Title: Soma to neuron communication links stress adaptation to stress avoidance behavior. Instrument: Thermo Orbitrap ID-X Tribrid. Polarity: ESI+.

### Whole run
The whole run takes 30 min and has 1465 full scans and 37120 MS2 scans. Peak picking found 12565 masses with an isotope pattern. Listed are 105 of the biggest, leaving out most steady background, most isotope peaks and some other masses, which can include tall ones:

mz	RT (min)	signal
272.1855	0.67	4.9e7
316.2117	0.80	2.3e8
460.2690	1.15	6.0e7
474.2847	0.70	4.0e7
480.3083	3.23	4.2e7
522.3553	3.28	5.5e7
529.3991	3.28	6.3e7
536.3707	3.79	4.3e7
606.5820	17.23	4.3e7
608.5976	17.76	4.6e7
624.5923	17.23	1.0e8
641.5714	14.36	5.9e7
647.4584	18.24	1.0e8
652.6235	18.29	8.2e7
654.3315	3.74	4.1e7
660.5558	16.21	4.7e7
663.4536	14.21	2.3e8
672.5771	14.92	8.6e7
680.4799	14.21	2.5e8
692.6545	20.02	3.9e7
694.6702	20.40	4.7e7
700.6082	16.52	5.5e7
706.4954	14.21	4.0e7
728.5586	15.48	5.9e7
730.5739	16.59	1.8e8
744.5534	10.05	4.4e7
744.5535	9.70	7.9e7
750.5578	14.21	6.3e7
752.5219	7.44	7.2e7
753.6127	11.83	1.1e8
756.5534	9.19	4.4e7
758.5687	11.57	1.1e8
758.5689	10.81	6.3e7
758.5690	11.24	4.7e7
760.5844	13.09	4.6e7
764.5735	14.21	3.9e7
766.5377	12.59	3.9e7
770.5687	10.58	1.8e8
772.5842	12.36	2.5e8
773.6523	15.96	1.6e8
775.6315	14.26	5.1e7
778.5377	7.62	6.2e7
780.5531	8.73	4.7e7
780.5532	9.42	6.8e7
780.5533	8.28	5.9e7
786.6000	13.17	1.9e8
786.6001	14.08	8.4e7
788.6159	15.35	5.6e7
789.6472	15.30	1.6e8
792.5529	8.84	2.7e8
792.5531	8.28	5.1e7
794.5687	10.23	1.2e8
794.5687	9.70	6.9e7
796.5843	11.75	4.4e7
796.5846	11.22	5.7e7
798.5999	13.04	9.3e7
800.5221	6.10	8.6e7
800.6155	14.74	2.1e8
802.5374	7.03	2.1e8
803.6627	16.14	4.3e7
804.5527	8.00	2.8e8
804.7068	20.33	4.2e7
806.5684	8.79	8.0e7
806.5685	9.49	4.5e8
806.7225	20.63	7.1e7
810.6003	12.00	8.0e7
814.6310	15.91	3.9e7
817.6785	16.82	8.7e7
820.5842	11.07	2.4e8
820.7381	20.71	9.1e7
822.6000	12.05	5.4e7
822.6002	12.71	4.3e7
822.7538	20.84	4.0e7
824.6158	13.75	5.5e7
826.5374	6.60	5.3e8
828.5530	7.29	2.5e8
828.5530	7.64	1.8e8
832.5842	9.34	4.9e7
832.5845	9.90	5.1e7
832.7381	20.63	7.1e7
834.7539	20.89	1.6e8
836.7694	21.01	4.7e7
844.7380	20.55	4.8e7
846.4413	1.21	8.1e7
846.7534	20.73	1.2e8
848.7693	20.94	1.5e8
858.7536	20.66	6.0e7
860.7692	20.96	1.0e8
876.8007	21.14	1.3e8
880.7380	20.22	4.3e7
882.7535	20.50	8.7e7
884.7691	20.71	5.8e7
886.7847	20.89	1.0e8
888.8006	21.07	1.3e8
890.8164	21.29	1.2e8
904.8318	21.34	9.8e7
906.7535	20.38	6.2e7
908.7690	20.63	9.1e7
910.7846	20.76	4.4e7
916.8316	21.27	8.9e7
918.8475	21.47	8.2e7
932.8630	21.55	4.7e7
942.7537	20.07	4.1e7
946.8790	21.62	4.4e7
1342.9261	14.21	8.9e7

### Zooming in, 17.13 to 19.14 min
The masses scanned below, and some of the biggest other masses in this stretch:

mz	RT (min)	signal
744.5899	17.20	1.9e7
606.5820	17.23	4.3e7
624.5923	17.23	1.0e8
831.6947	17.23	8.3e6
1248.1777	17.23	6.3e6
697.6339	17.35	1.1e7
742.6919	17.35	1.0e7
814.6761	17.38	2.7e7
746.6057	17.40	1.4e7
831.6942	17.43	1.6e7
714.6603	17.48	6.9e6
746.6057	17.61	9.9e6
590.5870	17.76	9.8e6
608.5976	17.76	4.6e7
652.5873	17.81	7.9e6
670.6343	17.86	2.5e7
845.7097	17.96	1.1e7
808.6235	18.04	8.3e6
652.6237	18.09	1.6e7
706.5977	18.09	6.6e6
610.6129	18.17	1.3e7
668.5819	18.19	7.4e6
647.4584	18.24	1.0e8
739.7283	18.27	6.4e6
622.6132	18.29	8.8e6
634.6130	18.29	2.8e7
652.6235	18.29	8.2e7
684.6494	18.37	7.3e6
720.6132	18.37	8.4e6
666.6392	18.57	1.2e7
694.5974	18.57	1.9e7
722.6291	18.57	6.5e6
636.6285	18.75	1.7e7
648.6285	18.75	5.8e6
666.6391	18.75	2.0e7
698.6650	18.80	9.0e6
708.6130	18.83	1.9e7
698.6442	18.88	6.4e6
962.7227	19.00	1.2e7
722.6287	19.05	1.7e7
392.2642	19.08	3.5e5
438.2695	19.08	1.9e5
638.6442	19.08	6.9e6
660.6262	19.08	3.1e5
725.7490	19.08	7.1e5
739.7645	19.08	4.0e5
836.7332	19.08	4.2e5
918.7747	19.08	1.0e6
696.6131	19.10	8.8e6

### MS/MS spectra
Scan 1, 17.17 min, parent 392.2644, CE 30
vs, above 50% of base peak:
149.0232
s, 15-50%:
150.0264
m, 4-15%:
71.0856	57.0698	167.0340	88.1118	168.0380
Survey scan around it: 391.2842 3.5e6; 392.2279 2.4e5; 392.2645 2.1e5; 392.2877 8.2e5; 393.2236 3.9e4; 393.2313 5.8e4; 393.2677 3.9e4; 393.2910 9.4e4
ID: Tentative composition C19H38NO7+. Another ion of the same compound would help confirm this. Confidence 0.71. The spectrum may be mixed.
Peak formulas, by exact mass:
m/z 57.0698 C4H9+
m/z 71.0856 C5H11+
m/z 88.1118 C5H14N+
m/z 149.0232 C8H5O3+
m/z 167.0340 C8H7O4+

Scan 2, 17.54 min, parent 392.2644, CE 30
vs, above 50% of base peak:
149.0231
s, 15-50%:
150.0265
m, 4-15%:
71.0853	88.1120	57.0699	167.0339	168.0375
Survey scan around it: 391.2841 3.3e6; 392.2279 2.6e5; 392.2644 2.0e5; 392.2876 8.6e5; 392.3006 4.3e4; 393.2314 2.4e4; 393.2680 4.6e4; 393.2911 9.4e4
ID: Tentative composition C19H38NO7+. Another ion of the same compound would help confirm this. Confidence 0.66. The spectrum may be mixed.
Peak formulas, by exact mass:
m/z 57.0699 C4H9+
m/z 71.0853 C5H11+
m/z 88.1120 C5H14N+
m/z 149.0231 C8H5O3+
m/z 167.0339 C8H7O4+

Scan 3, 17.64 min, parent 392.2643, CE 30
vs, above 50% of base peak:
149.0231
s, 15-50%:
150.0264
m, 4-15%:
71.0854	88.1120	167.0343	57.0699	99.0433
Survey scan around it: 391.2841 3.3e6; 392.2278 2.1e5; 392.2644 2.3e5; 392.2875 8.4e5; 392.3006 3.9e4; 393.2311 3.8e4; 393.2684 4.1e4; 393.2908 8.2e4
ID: Tentative composition C19H38NO7+. Another ion of the same compound would help confirm this. Confidence 0.72. The spectrum may be mixed.
Peak formulas, by exact mass:
m/z 57.0699 C4H9+
m/z 71.0854 C5H11+
m/z 88.1120 C5H14N+
m/z 99.0433 C5H7O2+
m/z 149.0231 C8H5O3+
m/z 167.0343 C8H7O4+

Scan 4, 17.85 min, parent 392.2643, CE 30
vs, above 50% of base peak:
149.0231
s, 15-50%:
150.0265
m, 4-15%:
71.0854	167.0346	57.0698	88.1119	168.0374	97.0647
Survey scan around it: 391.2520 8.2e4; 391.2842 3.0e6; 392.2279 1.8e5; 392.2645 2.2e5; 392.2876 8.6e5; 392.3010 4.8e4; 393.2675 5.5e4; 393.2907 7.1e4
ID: Tentative composition C19H38NO7+. Another ion of the same compound would help confirm this. Confidence 0.71. The spectrum may be mixed.
Peak formulas, by exact mass:
m/z 57.0698 C4H9+
m/z 71.0854 C5H11+
m/z 88.1119 C5H14N+
m/z 97.0647 C6H9O+
m/z 149.0231 C8H5O3+

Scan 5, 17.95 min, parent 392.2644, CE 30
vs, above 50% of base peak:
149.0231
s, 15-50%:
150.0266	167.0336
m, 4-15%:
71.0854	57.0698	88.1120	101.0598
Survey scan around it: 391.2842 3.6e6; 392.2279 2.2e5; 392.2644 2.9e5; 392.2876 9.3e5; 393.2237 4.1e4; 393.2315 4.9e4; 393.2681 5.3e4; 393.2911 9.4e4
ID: Tentative composition C19H38NO7+. Another ion of the same compound would help confirm this. Confidence 0.71. The spectrum may be mixed.
Peak formulas, by exact mass:
m/z 57.0698 C4H9+
m/z 71.0854 C5H11+
m/z 88.1120 C5H14N+
m/z 101.0598 C5H9O2+
m/z 149.0231 C8H5O3+
m/z 167.0336 C8H7O4+

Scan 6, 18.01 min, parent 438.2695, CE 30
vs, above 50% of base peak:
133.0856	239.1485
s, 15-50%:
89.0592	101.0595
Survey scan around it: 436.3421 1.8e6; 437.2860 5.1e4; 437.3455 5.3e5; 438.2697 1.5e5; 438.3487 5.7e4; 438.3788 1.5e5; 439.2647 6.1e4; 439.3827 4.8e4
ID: Tentative composition C20H40NO9+. This spectrum alone may not be enough to confirm it. Confidence 0.78. The spectrum may be mixed.
Peak formulas, by exact mass:
m/z 89.0592 C4H9O2+
m/z 101.0595 C5H9O2+
m/z 133.0856 C6H13O3+
m/z 239.1485 C10H23O6+

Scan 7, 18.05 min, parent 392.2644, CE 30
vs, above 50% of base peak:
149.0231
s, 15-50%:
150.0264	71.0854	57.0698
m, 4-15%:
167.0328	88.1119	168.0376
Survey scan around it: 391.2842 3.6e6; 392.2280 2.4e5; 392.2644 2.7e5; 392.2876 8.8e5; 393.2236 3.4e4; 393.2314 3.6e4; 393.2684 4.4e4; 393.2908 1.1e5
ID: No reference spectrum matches. Formula: undetermined. By mass alone: 88.1119 C5H14N+, 71.0854 C5H11+, 57.0698 C4H9+. The spectrum may be mixed.

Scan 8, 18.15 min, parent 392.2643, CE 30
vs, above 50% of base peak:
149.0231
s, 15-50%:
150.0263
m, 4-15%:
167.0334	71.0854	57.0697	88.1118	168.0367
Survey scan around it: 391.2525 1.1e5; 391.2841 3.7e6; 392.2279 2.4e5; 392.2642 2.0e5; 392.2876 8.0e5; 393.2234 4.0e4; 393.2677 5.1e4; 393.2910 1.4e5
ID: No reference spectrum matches. Formula: undetermined. By mass alone: 88.1118 C5H14N+, 71.0854 C5H11+, 57.0697 C4H9+. The spectrum may be mixed.

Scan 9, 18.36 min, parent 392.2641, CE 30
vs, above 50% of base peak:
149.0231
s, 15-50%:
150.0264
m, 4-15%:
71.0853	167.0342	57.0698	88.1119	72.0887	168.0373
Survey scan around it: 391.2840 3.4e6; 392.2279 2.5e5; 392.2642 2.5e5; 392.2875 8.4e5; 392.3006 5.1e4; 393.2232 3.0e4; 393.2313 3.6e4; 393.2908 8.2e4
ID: Tentative composition C19H38NO7+. Another ion of the same compound would help confirm this. Confidence 0.72. The spectrum may be mixed.
Peak formulas, by exact mass:
m/z 57.0698 C4H9+
m/z 71.0853 C5H11+
m/z 88.1119 C5H14N+
m/z 149.0231 C8H5O3+
m/z 167.0342 C8H7O4+

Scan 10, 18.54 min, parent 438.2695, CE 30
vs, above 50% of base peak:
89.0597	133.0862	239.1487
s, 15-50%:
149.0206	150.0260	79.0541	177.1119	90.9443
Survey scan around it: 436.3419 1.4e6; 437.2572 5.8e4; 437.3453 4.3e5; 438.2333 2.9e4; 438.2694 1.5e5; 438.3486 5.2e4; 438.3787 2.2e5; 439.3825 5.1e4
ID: Tentative composition C20H40NO9+. Another ion of the same compound would help confirm this. Confidence 0.65. The spectrum may be mixed.
Peak formulas, by exact mass:
m/z 79.0541 C6H7+
m/z 89.0597 C4H9O2+
m/z 133.0862 C6H13O3+
m/z 177.1119 C8H17O4+
m/z 239.1487 C10H23O6+

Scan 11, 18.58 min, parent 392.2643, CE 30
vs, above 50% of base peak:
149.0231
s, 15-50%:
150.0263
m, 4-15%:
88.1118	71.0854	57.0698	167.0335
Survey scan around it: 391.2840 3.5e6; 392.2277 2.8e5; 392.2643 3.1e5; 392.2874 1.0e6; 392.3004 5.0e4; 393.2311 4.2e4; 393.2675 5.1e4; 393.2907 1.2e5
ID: Tentative composition C19H38NO7+. Another ion of the same compound would help confirm this. Confidence 0.81. The spectrum may be mixed.
Peak formulas, by exact mass:
m/z 57.0698 C4H9+
m/z 71.0854 C5H11+
m/z 88.1118 C5H14N+
m/z 149.0231 C8H5O3+
m/z 167.0335 C8H7O4+

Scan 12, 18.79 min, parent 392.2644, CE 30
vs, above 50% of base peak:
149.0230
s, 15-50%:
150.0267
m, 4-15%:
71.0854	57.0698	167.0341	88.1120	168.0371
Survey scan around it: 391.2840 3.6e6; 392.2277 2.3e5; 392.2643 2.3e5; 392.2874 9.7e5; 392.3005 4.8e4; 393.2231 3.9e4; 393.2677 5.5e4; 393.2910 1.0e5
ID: Tentative composition C19H38NO7+. Another ion of the same compound would help confirm this. Confidence 0.72. The spectrum may be mixed.
Peak formulas, by exact mass:
m/z 57.0698 C4H9+
m/z 71.0854 C5H11+
m/z 88.1120 C5H14N+
m/z 149.0230 C8H5O3+
m/z 167.0341 C8H7O4+

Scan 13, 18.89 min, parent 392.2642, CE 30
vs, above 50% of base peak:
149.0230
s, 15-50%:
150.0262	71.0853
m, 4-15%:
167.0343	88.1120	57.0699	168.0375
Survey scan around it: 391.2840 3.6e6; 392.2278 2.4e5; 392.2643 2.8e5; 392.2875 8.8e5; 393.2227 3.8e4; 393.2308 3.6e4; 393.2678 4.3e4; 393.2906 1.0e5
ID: Tentative composition C19H38NO7+. Another ion of the same compound would help confirm this. Confidence 0.75. The spectrum may be mixed.
Peak formulas, by exact mass:
m/z 57.0699 C4H9+
m/z 71.0853 C5H11+
m/z 88.1120 C5H14N+
m/z 149.0230 C8H5O3+
m/z 167.0343 C8H7O4+

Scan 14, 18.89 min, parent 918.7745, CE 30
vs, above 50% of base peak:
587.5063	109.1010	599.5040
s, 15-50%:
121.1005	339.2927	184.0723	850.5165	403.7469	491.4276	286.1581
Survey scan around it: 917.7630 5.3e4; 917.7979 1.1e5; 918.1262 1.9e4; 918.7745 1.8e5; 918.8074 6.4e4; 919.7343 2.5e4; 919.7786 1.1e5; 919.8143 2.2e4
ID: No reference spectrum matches. Formula: undetermined. By mass alone: 121.1005 C9H13+, 109.1010 C8H13+.

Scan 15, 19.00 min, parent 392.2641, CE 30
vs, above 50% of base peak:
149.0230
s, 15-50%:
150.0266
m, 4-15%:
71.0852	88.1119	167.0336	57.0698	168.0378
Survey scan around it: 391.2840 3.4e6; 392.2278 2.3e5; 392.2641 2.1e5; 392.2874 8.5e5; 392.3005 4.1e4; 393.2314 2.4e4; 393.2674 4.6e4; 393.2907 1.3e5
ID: Tentative composition C19H38NO7+. Another ion of the same compound would help confirm this. Confidence 0.72. The spectrum may be mixed.
Peak formulas, by exact mass:
m/z 57.0698 C4H9+
m/z 71.0852 C5H11+
m/z 88.1119 C5H14N+
m/z 149.0230 C8H5O3+
m/z 167.0336 C8H7O4+

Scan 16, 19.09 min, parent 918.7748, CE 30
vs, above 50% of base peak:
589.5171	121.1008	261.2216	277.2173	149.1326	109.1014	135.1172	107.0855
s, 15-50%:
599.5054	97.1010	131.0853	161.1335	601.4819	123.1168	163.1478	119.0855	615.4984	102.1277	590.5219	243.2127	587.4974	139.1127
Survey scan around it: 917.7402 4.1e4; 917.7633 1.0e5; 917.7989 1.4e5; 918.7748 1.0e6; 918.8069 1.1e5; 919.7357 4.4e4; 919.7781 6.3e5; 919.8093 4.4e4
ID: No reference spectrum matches. Formula: undetermined. By mass alone: 163.1478 C12H19+, 131.0853 C10H11+, 123.1168 C9H15+, 121.1008 C9H13+, 119.0855 C9H11+, 109.1014 C8H13+, 107.0855 C8H11+, 102.1277 C6H16N+, 97.1010 C7H13+.

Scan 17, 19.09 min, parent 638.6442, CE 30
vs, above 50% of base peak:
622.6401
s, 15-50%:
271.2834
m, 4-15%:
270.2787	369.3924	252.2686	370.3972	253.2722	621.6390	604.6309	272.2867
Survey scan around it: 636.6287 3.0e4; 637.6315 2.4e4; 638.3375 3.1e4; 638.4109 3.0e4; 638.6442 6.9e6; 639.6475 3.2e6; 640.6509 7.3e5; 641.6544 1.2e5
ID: Tentative composition C41H84NO3+. Some main peaks are unassigned, so the spectrum may be mixed.

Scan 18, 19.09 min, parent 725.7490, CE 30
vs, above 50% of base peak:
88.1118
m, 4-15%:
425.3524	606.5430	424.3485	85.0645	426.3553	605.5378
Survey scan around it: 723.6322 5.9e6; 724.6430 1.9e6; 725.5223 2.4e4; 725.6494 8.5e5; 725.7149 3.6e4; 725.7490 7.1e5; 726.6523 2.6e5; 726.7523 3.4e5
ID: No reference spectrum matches. Ranked ion formulas (unconfirmed): C46H97N2O3+, score 0.27. By mass alone: 88.1118 C5H14N+, 85.0645 C5H9O+. The spectrum may be mixed.

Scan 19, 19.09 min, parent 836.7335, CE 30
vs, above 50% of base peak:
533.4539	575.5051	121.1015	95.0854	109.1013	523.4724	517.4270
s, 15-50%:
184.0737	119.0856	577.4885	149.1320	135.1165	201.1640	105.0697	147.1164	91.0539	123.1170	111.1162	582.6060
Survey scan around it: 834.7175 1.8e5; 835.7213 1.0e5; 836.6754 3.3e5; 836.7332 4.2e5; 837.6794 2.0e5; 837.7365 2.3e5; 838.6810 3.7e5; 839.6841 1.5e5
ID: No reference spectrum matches. Formula: undetermined. By mass alone: 149.1320 C11H17+, 147.1164 C11H15+, 135.1165 C10H15+, 123.1170 C9H15+, 119.0856 C9H11+, 111.1162 C8H15+, 109.1013 C8H13+, 105.0697 C8H9+, 95.0854 C7H11+, 91.0539 C7H7+.

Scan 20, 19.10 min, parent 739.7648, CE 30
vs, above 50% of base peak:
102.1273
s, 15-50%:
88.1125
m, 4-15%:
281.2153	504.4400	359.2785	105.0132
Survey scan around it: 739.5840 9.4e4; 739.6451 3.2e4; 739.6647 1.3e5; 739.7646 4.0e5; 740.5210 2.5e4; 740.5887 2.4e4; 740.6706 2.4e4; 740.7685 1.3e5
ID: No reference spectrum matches. Ranked ion formulas (unconfirmed): C47H99N2O3+, score 0.20. By mass alone: 102.1273 C6H16N+.

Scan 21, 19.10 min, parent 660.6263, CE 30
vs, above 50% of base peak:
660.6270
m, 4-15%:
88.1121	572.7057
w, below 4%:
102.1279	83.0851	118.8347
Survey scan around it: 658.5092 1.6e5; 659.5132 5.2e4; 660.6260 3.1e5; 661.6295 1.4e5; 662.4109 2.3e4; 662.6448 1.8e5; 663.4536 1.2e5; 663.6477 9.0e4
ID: Tentatively the lipid Cer 41:0;O2 (C41H83NO3, [M+Na]+). Another ion of the same compound would help confirm this. Confidence 0.67.
Peak formulas, by exact mass:
m/z 83.0851 C6H11+
m/z 88.1121 C5H14N+
m/z 102.1279 C6H16N+
m/z 660.6270 C41H83NNaO3+ (precursor)

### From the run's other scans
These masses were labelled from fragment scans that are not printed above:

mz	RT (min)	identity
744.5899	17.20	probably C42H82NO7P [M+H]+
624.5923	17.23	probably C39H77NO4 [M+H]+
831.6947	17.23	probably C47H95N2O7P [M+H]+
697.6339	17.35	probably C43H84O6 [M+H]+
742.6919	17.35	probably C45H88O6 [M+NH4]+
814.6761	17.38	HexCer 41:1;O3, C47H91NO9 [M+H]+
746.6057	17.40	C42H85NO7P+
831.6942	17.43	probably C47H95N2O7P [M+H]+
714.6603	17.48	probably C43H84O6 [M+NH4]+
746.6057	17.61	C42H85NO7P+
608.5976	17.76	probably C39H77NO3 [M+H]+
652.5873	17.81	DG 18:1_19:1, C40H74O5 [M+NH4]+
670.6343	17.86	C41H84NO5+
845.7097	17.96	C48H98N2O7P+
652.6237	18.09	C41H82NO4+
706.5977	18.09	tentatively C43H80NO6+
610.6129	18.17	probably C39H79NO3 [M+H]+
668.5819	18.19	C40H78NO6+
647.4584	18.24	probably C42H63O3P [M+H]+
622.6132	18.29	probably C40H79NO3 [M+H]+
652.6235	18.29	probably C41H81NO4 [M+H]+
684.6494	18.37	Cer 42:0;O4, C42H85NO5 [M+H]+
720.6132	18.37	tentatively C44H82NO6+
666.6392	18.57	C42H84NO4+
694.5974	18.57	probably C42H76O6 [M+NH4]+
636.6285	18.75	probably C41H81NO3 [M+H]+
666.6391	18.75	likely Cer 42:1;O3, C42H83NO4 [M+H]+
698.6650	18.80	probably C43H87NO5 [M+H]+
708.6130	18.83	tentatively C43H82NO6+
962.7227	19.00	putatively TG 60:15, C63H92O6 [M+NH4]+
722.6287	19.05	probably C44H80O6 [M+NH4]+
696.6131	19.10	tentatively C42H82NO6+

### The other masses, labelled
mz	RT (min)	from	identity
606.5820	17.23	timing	probably [M+H-H2O]+ of the molecule that gives 624.5923 (C39H77NO4)
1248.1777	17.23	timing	probably [2M+H]+ of the molecule that gives 624.5923 (C39H77NO4)
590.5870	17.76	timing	probably [M+H-H2O]+ of the molecule that gives 608.5976 (C39H77NO3)
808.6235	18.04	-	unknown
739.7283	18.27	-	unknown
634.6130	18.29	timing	probably [M+H-H2O]+ of the molecule that gives 652.6235 (C41H81NO4)
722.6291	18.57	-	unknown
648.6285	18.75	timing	probably [M+H-H2O]+ of the molecule that gives 666.6391 (likely Cer 42:1;O3)
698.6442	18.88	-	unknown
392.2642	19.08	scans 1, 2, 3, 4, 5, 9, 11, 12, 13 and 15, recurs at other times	tentatively C19H38NO7+ (the spectrum may be mixed) (perhaps background, or a peak's tail)
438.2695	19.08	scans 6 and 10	tentatively C20H40NO9+ (the spectrum may be mixed)
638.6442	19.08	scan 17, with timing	probably [M+H]+ of the molecule that gives 660.6262 (tentatively Cer 41:0;O2)
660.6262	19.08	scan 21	tentatively Cer 41:0;O2, C41H83NO3 [M+Na]+
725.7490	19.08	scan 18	unknown
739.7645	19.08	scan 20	unknown
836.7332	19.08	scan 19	unknown
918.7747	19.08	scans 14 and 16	unknown

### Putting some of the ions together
- At 17.23 min, 3 masses probably come from one molecule, C39H77NO4: 624.5923 [M+H]+, 606.5820 [M+H-H2O]+ and 1248.1777 [2M+H]+.
- At 17.76 min, 2 masses probably come from one molecule, C39H77NO3: 608.5976 [M+H]+ and 590.5870 [M+H-H2O]+.
- At 18.29 min, 2 masses probably come from one molecule, C41H81NO4: 652.6235 [M+H]+ and 634.6130 [M+H-H2O]+.
- At 18.75 min, 2 masses probably come from one molecule, likely Cer 42:1;O3 (C42H83NO4): 666.6391 [M+H]+ and 648.6285 [M+H-H2O]+.
- At 19.08 min, 2 masses probably come from one molecule, tentatively Cer 41:0;O2 (C41H83NO3): 660.6262 [M+Na]+ and 638.6442 [M+H]+.